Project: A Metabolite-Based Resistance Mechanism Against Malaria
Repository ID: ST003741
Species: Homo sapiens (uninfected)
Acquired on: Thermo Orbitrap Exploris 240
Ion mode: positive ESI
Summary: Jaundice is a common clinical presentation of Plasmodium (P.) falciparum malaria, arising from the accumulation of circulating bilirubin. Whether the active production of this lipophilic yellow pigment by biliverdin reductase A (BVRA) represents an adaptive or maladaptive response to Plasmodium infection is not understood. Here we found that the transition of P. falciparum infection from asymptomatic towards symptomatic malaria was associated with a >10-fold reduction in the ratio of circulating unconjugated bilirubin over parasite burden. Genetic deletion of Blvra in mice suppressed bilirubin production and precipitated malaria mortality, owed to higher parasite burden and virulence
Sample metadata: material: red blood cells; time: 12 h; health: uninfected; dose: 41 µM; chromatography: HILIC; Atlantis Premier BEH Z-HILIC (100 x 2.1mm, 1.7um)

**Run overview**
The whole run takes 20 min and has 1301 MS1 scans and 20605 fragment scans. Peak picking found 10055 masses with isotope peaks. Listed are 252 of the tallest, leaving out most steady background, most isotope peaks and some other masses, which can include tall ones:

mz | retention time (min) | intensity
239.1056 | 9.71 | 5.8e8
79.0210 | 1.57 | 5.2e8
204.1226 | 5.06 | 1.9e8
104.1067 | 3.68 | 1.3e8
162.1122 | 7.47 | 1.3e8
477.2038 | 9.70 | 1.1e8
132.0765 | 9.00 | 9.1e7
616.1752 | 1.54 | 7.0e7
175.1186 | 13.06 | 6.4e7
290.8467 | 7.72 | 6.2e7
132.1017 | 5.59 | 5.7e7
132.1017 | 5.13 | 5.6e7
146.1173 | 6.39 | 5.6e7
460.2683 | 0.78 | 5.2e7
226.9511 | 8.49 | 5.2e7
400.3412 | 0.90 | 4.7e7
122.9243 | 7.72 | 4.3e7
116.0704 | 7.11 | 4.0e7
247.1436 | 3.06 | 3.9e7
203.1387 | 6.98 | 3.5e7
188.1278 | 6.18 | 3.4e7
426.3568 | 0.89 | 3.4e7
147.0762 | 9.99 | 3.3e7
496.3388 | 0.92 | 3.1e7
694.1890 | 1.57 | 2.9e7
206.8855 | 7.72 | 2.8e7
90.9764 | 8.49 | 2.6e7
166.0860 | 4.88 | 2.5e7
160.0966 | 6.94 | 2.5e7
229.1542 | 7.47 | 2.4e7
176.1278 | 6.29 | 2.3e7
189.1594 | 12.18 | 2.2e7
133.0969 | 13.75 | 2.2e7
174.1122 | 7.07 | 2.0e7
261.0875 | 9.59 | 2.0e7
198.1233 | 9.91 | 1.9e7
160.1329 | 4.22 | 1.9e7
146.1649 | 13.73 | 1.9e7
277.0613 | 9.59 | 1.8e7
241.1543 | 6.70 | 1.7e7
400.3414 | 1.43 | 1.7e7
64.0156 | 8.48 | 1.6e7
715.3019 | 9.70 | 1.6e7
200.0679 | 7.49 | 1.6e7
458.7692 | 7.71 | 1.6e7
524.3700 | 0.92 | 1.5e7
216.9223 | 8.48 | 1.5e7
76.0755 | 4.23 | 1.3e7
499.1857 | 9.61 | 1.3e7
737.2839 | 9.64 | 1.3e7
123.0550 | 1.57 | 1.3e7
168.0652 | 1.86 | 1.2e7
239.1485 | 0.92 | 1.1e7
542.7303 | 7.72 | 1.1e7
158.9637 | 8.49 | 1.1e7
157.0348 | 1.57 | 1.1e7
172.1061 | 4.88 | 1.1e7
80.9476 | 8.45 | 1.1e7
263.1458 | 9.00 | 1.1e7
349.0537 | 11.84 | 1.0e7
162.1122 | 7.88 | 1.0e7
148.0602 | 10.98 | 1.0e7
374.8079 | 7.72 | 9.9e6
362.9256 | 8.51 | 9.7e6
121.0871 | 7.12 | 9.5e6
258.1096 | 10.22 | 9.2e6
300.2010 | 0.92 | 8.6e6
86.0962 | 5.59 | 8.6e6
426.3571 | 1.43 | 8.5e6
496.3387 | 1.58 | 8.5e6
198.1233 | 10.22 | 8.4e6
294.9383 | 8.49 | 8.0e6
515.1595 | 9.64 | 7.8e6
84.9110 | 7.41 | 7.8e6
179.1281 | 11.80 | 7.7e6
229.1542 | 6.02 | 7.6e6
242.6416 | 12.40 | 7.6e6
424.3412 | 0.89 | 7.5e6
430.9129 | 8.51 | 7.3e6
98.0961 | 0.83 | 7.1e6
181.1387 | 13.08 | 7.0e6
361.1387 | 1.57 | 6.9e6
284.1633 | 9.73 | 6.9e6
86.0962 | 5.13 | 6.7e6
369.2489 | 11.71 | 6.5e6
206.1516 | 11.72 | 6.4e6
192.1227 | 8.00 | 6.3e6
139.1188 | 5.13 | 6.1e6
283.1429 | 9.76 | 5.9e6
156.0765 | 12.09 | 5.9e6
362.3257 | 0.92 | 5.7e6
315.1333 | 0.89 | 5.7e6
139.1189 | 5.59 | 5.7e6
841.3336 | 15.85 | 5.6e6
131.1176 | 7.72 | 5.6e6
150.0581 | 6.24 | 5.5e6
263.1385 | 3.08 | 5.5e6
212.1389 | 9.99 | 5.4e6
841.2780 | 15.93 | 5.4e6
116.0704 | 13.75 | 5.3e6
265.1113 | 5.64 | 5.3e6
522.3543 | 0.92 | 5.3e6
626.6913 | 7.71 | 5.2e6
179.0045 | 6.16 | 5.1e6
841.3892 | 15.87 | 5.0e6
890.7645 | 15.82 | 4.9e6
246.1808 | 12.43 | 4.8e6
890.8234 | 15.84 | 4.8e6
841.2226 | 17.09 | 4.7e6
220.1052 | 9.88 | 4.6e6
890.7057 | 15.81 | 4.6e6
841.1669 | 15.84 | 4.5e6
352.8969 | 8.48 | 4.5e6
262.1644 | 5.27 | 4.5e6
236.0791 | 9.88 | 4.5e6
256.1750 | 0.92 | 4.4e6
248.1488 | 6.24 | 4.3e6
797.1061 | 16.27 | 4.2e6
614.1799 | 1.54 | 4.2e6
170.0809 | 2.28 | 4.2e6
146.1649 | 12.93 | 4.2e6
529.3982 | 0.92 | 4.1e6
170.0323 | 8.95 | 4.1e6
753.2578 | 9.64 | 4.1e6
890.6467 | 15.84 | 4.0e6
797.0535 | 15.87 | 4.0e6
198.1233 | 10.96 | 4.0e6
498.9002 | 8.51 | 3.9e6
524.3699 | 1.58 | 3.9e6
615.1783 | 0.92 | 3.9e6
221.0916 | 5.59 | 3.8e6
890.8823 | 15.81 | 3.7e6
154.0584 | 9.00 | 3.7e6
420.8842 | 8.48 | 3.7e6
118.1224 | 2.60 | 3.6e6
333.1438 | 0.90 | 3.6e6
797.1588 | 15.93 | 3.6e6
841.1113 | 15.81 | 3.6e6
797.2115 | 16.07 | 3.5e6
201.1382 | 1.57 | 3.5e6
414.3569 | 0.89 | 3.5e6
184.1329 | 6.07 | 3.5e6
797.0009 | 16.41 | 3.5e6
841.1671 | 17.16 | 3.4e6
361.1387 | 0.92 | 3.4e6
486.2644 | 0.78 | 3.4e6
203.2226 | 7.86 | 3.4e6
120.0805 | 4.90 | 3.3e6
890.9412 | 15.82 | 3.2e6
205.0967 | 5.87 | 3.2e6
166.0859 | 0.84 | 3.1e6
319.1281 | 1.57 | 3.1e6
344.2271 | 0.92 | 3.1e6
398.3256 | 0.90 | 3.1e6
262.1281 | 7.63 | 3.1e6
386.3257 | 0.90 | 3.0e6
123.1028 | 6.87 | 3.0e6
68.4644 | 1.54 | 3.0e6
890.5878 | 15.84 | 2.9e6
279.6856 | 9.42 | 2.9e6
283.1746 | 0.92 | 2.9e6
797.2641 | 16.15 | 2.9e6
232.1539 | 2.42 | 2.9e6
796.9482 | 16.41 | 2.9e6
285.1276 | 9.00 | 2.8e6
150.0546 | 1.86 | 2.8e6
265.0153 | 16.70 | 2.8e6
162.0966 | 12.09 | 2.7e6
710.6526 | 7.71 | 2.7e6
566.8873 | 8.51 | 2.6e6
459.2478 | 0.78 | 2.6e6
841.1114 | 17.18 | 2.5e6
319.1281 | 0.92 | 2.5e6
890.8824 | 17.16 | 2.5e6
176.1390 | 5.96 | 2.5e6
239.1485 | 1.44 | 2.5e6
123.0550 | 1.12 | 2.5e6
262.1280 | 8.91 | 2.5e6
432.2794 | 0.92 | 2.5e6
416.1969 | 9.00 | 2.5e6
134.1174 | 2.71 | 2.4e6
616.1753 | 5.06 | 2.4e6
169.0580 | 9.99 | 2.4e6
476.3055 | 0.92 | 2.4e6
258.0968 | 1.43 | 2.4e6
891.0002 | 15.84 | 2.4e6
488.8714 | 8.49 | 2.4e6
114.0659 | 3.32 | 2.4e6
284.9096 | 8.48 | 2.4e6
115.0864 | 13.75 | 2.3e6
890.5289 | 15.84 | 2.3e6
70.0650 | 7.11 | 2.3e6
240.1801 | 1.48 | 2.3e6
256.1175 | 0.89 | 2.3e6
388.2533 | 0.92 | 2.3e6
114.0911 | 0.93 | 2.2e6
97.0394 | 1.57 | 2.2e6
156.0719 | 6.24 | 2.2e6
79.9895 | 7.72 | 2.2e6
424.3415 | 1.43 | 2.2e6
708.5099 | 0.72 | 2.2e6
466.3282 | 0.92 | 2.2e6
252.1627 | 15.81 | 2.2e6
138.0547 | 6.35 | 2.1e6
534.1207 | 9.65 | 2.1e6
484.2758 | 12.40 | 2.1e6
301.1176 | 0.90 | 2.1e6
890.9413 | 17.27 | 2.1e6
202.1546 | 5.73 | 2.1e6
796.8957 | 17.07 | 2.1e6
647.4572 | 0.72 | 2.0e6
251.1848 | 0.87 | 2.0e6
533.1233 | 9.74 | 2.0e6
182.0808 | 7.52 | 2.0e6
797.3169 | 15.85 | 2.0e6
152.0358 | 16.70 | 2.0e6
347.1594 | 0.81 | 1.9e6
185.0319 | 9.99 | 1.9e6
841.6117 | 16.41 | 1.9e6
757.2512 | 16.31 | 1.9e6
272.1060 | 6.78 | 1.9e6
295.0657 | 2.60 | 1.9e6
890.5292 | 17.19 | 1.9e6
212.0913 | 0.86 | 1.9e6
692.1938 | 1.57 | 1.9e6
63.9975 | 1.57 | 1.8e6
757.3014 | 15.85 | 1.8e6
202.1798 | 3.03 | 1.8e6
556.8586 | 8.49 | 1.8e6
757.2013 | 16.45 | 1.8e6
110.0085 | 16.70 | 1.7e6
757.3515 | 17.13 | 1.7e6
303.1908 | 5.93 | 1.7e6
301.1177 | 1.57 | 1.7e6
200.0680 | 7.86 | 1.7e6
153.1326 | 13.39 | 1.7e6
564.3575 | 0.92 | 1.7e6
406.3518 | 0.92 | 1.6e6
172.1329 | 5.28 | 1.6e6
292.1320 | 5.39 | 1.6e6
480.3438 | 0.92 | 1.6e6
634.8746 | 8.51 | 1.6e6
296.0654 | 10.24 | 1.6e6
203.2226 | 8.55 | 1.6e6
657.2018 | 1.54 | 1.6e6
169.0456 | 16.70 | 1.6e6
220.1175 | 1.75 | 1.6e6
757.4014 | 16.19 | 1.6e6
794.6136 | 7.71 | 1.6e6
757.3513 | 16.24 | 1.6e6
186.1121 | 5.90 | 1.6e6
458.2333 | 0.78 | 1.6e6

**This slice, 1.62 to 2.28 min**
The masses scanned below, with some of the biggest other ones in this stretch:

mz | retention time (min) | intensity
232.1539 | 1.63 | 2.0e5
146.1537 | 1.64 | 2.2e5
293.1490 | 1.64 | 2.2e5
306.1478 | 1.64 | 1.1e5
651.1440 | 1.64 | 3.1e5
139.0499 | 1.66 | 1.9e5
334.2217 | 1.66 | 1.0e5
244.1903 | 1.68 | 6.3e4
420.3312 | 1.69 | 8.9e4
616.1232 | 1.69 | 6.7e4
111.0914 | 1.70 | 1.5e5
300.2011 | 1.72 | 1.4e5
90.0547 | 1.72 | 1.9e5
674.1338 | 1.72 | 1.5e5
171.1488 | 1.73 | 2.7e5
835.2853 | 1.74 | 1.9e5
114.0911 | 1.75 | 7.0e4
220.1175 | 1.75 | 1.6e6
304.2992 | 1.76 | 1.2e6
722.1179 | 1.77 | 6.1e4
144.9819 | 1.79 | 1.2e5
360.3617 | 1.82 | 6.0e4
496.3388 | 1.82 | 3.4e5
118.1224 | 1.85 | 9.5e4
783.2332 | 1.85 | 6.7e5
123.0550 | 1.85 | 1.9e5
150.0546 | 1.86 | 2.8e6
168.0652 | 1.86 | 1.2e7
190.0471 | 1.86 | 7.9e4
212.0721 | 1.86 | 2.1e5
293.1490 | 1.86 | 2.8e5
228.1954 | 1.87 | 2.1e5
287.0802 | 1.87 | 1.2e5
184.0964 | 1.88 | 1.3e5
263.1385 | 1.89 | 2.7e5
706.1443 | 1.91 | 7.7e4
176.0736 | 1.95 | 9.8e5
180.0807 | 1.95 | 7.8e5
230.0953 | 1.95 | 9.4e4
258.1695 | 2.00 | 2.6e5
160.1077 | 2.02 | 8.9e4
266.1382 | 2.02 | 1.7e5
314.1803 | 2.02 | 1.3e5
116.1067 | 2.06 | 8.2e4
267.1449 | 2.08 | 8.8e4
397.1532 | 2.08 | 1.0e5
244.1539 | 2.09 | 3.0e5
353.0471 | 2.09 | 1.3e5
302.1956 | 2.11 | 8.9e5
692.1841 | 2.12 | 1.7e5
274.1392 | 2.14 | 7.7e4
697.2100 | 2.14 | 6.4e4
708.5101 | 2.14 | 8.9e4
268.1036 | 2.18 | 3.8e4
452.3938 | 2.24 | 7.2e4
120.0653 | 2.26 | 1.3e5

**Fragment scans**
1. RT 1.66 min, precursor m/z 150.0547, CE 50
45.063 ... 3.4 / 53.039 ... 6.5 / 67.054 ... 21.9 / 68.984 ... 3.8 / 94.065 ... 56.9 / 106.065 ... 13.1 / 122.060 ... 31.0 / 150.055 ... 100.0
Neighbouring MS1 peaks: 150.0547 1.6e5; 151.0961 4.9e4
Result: The ion is C8H8NO2+. Class: Pyridines and derivatives.
Fragment ions: 53.039: C4H5+ (loss of C4H3NO2); 67.054: C5H7+ (loss of C3HNO2); 94.065: C6H8N+ (loss of C2O2); 106.065: C7H8N+ (loss of CO2); 122.060: C7H8NO+ (loss of CO); 150.055: precursor

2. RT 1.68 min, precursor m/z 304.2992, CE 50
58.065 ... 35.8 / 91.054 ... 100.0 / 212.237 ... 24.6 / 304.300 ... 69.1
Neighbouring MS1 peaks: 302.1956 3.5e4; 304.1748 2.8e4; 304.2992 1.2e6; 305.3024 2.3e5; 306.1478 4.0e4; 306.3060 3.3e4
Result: The ion is C21H38N+. Class: Benzene and substituted derivatives.
Fragment ions: 58.065: C3H8N+; 91.054: C7H7+; 212.237: C14H30N+ (loss of C7H8); 304.300: precursor

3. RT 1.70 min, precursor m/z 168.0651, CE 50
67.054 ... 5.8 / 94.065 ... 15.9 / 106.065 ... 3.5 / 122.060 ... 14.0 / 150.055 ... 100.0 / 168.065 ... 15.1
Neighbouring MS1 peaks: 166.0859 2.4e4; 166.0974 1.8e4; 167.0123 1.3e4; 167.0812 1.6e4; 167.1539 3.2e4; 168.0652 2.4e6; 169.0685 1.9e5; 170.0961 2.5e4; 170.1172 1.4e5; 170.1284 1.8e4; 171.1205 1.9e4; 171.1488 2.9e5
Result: C8H10NO3+; most likely C8H9NO3 as [M+H]+. No structure assigned. Class: Pyridines and derivatives.
Fragment ions: 67.054: C5H7+ (loss of C3H3NO3); 94.065: C6H8N+ (loss of C2H2O3); 122.060: C7H8NO+ (loss of CH2O2); 150.055: C8H8NO2+ (loss of H2O); 168.065: precursor
Ranked candidates for C8H9NO3 [M+H]+: Pyridoxal, Cc1ncc(CO)c(C=O)c1O, p=0.15; something else, p=0.85

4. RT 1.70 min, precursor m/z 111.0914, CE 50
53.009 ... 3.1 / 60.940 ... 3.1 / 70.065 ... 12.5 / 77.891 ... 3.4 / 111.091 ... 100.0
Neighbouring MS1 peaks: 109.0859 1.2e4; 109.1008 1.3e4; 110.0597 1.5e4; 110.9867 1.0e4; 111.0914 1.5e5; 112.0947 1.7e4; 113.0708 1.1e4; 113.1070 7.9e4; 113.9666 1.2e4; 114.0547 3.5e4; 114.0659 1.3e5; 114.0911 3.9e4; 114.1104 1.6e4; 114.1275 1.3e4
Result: The ion is C6H11N2+.
Fragment ions: 70.065: C4H8N+ (loss of C2H3N); 111.091: precursor

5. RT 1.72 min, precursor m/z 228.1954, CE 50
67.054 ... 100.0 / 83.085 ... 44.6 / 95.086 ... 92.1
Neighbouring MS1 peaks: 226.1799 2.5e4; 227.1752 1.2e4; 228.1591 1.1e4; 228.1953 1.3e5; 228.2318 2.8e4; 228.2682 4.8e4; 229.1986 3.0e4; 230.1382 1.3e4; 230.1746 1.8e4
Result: The ion is C13H26NO2+.
Fragment ions: 67.054: C5H7+ (loss of C8H19NO2); 83.085: C6H11+ (loss of C7H15NO2); 95.086: C7H11+ (loss of C6H15NO2)

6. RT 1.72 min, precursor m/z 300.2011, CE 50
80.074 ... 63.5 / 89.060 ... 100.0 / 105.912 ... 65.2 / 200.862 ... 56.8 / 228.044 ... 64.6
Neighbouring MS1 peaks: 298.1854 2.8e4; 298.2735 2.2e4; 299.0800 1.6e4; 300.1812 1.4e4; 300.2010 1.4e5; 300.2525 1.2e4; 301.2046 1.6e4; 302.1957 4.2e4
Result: The ion is C12H30NO7+. A better scan would help confirm this. Some main peaks are unassigned, so the spectrum may be mixed.

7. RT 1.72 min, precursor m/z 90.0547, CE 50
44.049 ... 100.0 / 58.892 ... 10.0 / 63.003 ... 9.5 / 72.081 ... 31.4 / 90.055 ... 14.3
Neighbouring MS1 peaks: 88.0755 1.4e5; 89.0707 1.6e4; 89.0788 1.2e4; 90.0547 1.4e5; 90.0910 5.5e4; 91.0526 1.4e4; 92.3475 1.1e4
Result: C3H8NO2+; most likely C3H7NO2 as [M+H]+. No structure assigned.
Fragment ions: 44.049: C2H6N+ (loss of CH2O2); 90.055: precursor
Ranked candidates for C3H7NO2 [M+H]+: Sarcosine, CNCC(=O)O, p=0.17; something else, p=0.83

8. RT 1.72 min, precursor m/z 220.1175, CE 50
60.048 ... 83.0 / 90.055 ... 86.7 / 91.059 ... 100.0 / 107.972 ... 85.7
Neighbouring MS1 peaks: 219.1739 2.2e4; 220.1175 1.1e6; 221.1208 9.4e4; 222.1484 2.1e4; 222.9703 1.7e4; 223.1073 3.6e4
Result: C9H18NO5+; most likely C9H17NO5 as [M+H]+. No structure assigned. Some main peaks are unassigned, so the spectrum may be mixed.

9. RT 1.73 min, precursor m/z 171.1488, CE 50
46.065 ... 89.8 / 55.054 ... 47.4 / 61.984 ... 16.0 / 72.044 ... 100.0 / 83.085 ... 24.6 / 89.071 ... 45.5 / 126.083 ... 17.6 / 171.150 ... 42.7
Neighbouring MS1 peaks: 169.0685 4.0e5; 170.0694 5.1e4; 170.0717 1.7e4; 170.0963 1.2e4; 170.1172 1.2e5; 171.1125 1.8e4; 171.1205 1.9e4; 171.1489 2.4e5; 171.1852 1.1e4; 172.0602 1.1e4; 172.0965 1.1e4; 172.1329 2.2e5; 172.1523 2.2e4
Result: [M+H]+ of C9H18N2O: 3-Cyclohexyl-1,1-dimethylurea, CN(C)C(=O)NC1CCCCC1. Class: Organic carbonic acids and derivatives.
Fragment ions: 46.065: C2H8N+ (loss of C7H11NO); 55.054: C4H7+ (loss of C5H12N2O); 72.044: C3H6NO+ (loss of C6H13N); 83.085: C6H11+ (loss of C3H8N2O); 89.071: C3H9N2O+ (loss of C6H10); 171.150: precursor
Ranked candidates for C9H18N2O [M+H]+: 3-Cyclohexyl-1,1-dimethylurea, CN(C)C(=O)NC1CCCCC1, p=0.92; something else, p=0.08

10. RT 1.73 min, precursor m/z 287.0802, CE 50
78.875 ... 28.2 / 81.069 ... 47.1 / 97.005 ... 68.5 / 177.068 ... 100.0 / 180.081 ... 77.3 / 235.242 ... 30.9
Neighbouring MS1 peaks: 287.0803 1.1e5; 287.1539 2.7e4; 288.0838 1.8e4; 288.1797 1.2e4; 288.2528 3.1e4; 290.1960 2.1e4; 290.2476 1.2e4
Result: C9H21O6P2+; most likely C9H20O6P2 as [M+H]+. No structure assigned.
Fragment ions: 81.069: C6H9+; 97.005: CH6O3P+ (loss of C8H15O3P); 177.068: C7H14O3P+ (loss of C2H7O3P)
Ranked candidates for C9H20O6P2 [M+H]+: CCC1(COP(C)(=O)OC)COP(C)(=O)OC1, p=0.39; something else, p=0.61

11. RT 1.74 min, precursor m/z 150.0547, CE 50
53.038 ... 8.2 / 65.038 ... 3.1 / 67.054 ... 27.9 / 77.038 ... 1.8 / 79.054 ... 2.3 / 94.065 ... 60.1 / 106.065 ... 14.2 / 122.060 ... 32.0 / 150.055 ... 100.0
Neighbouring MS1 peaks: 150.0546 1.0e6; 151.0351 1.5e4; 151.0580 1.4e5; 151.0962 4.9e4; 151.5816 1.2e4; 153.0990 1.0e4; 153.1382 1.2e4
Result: Appears at about the same time as scan 3, and the two masses fit one molecule, C8H9NO3, as [M+H]+ there and [M+H-H2O]+ here. So this ion is probably C8H8NO2+.
Fragment ions: 53.038: C4H5+ (loss of C4H3NO2); 65.038: C5H5+ (loss of C3H3NO2); 67.054: C5H7+ (loss of C3HNO2); 94.065: C6H8N+ (loss of C2O2); 106.065: C7H8N+ (loss of CO2); 122.060: C7H8NO+ (loss of CO); 150.055: precursor

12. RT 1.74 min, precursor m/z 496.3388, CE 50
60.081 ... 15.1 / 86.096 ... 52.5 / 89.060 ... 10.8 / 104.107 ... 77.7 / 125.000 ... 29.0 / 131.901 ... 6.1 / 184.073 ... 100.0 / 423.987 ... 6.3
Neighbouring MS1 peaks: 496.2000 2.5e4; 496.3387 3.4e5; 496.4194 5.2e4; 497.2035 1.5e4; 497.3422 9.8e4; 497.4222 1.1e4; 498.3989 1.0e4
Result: LPC 16:0, C24H50NO7P, [M+H]+; lysophosphatidylcholine by its class-specific fragments.
Fragment ions: 60.081: C3H10N+; 86.096: C5H12N+; 104.107: C5H14NO+; 125.000: C2H6O4P+; 184.073: C5H15NO4P+

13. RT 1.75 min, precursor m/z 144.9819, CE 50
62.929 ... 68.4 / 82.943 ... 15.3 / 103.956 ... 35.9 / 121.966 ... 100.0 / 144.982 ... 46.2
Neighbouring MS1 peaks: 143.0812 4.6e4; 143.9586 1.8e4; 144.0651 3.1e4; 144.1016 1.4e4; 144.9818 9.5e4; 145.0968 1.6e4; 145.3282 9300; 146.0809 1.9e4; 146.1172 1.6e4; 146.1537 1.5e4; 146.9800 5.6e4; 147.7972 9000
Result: Likely inorganic or metal-containing ion.

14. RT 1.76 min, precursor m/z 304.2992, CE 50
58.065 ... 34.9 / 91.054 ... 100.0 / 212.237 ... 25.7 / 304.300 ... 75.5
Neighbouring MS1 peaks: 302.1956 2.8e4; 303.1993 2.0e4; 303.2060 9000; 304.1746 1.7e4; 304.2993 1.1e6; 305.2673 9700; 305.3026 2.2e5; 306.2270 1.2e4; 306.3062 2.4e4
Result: [M]+ of C21H38N: Benzododecinium, CCCCCCCCCCCC[N+](C)(C)Cc1ccccc1, or an isomer much like it. Class: Benzene and substituted derivatives.
Fragment ions: 58.065: C3H8N+; 91.054: C7H7+; 212.237: C14H30N+ (loss of C7H8); 304.300: precursor

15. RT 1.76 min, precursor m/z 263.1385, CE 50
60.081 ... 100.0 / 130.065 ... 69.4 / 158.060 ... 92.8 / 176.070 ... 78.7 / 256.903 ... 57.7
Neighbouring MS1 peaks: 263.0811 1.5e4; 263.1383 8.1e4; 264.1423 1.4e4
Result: Best ion formula, uncertain: C14H19N2O3+.
Fragment ions: 60.081: C3H10N+; 130.065: C9H8N+ (loss of C5H11NO3); 158.060: C10H8NO+ (loss of C4H11NO2); 176.070: C10H10NO2+ (loss of C4H9NO)
Ranked candidates for C14H18N2O3 [M]+: C[N+](C)(C)C(Cc1c[nH]c2ccc(O)cc12)C(=O)[O-], p=0.19; something else, p=0.81

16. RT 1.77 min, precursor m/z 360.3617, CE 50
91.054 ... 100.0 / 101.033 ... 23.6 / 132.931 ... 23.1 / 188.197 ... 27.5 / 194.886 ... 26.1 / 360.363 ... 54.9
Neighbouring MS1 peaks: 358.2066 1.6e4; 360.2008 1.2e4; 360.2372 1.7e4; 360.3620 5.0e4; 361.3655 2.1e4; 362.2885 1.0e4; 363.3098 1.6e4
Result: The ion is C25H46N+.

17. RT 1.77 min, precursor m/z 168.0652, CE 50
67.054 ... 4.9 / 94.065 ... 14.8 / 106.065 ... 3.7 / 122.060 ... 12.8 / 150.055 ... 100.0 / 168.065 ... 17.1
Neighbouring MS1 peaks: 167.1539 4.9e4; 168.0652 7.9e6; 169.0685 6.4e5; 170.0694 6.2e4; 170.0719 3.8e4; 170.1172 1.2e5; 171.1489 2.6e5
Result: C8H10NO3+; most likely C8H9NO3 as [M+H]+. No structure assigned. Class: Pyridines and derivatives.
Fragment ions: 67.054: C5H7+ (loss of C3H3NO3); 94.065: C6H8N+ (loss of C2H2O3); 122.060: C7H8NO+ (loss of CH2O2); 150.055: C8H8NO2+ (loss of H2O); 168.065: precursor
Ranked candidates for C8H9NO3 [M+H]+: Pyridoxal, Cc1ncc(CO)c(C=O)c1O, p=0.15; something else, p=0.85

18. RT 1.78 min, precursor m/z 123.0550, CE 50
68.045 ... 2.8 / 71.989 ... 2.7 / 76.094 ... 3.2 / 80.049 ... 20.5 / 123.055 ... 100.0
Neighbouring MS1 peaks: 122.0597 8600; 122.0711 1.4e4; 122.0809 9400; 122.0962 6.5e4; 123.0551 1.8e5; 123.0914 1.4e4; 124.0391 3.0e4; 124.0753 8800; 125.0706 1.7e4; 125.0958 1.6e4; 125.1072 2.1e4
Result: C6H7N2O+; most likely C6H6N2O as [M+H]+. No structure assigned.
Fragment ions: 80.049: C5H6N+ (loss of HNCO); 123.055: precursor
Ranked candidates for C6H6N2O [M+H]+: Nicotinamide, NC(=O)c1cccnc1, p=0.43; Isonicotinamide, NC(=O)c1ccncc1, p=0.05; something else, p=0.52

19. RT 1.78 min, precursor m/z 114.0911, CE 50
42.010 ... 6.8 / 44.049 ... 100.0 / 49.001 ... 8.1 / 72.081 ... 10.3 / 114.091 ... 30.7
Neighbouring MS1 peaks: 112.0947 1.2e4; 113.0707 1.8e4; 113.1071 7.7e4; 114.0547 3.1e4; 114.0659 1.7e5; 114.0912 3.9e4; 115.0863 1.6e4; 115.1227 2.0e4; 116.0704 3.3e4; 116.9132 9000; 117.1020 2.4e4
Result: C6H12NO+; most likely C6H11NO as [M+H]+. No structure assigned. The spectrum may be mixed.
Fragment ions: 44.049: C2H6N+ (loss of C4H6O); 72.081: C4H10N+ (loss of C2H2O); 114.091: precursor
Ranked candidates for C6H11NO [M+H]+: 1-(2,3-dimethylaziridin-1-yl)ethanone, CC(=O)N1C(C)C1C, p=0.09; 1-(2,2-dimethylaziridin-1-yl)ethanone, CC(=O)N1CC1(C)C, p=0.03; something else, p=0.88

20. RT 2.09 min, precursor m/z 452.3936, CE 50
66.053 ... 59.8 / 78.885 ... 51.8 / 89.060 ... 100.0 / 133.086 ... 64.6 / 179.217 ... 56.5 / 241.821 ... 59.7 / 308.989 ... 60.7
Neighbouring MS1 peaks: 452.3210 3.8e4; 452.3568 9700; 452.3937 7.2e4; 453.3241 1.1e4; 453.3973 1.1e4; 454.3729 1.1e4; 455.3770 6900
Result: Best ion formula, uncertain: C24H54NO6+. Some main peaks are unassigned, so the spectrum may be mixed.

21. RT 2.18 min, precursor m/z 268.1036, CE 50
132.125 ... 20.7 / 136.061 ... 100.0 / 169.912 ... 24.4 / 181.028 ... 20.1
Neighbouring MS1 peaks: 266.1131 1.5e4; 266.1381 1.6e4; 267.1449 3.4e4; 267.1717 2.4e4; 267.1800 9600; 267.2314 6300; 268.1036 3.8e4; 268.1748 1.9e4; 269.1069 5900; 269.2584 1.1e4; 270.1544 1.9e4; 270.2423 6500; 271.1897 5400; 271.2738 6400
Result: The ion is C10H14N5O4+.
Fragment ions: 136.061: C5H6N5+ (loss of C5H8O4)
Ranked candidates for C10H13N5O4 [M+H]+: 2-(hydroxymethyl)-5-(2-imino-1H-purin-9-yl)oxolane-3,4-diol, N=c1nc2c(c[nH]1)ncn2C1OC(CO)C(O)C1O, p=0.15; Adenosine, Nc1ncnc2c1ncn2C1OC(CO)C(O)C1O, p=0.06; 2-(6-aminopurin-9-yl)oxane-3,4,5-triol, Nc1ncnc2c1ncn2C1OCC(O)C(O)C1O, p=0.04; something else, p=0.75

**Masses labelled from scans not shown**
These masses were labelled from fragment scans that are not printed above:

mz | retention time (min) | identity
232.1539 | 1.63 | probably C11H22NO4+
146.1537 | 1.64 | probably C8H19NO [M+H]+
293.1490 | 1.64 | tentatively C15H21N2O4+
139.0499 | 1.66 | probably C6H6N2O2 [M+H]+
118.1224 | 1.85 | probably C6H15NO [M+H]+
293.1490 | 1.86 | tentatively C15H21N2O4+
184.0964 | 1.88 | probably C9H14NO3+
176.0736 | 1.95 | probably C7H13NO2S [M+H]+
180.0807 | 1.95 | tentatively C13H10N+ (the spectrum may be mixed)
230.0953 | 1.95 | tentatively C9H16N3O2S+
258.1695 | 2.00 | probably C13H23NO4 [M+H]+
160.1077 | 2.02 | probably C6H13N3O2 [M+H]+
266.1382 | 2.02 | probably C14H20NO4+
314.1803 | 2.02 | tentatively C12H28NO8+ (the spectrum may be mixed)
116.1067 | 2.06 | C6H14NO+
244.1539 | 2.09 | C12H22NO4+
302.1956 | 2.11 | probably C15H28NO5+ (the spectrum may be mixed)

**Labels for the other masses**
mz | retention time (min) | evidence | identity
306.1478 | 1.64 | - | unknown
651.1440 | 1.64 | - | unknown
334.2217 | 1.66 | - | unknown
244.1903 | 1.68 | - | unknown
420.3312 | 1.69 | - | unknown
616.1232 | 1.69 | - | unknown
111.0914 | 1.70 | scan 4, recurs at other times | C6H11N2+ (perhaps background, or a peak's tail)
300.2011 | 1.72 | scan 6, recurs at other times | probably C12H30NO7+ (the spectrum may be mixed) (perhaps background, or a peak's tail)
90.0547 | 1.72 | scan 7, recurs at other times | probably C3H7NO2 [M+H]+ (perhaps background, or a peak's tail)
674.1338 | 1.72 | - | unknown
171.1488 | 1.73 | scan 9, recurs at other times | 3-Cyclohexyl-1,1-dimethylurea, C9H18N2O [M+H]+ (perhaps background, or a peak's tail)
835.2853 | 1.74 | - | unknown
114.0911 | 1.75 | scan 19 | probably C6H11NO [M+H]+ (the spectrum may be mixed)
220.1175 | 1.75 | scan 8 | probably C9H17NO5 [M+H]+ (the spectrum may be mixed)
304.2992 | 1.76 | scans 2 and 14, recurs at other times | Benzododecinium or an isomer, C21H38N [M]+, usually a lab contaminant (perhaps background, or a peak's tail)
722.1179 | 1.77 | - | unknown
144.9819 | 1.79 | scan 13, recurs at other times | probably an inorganic or metal-containing ion (perhaps background, or a peak's tail)
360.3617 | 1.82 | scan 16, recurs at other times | probably C25H46N+ (perhaps background, or a peak's tail)
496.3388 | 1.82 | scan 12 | LPC 16:0, C24H50NO7P [M+H]+
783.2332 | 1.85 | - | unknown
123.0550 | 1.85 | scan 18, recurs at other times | probably C6H6N2O [M+H]+ (perhaps background, or a peak's tail)
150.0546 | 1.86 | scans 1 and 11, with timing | probably [M+H-H2O]+ of the molecule that gives 168.0652 (C8H9NO3)
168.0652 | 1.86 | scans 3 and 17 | probably C8H9NO3 [M+H]+
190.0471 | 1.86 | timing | probably [M+Na]+ of the molecule that gives 168.0652 (C8H9NO3)
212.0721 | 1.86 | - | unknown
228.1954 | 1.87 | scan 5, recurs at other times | C13H26NO2+ (perhaps background, or a peak's tail)
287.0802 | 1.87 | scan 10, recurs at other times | probably C9H20O6P2 [M+H]+ (perhaps background, or a peak's tail)
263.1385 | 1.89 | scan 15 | tentatively C14H19N2O3+
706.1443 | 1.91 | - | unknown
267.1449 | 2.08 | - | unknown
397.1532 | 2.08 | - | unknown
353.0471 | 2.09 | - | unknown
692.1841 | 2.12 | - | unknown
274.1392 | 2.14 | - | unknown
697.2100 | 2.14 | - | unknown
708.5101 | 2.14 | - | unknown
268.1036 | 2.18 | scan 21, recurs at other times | C10H14N5O4+ (perhaps background, or a peak's tail)
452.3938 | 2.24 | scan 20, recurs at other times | tentatively C24H54NO6+ (the spectrum may be mixed) (perhaps background, or a peak's tail)
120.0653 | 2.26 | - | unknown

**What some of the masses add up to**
- At 1.86 min, 3 masses probably come from one molecule, C8H9NO3: 168.0652 [M+H]+, 190.0471 [M+Na]+ and 150.0546 [M+H-H2O]+.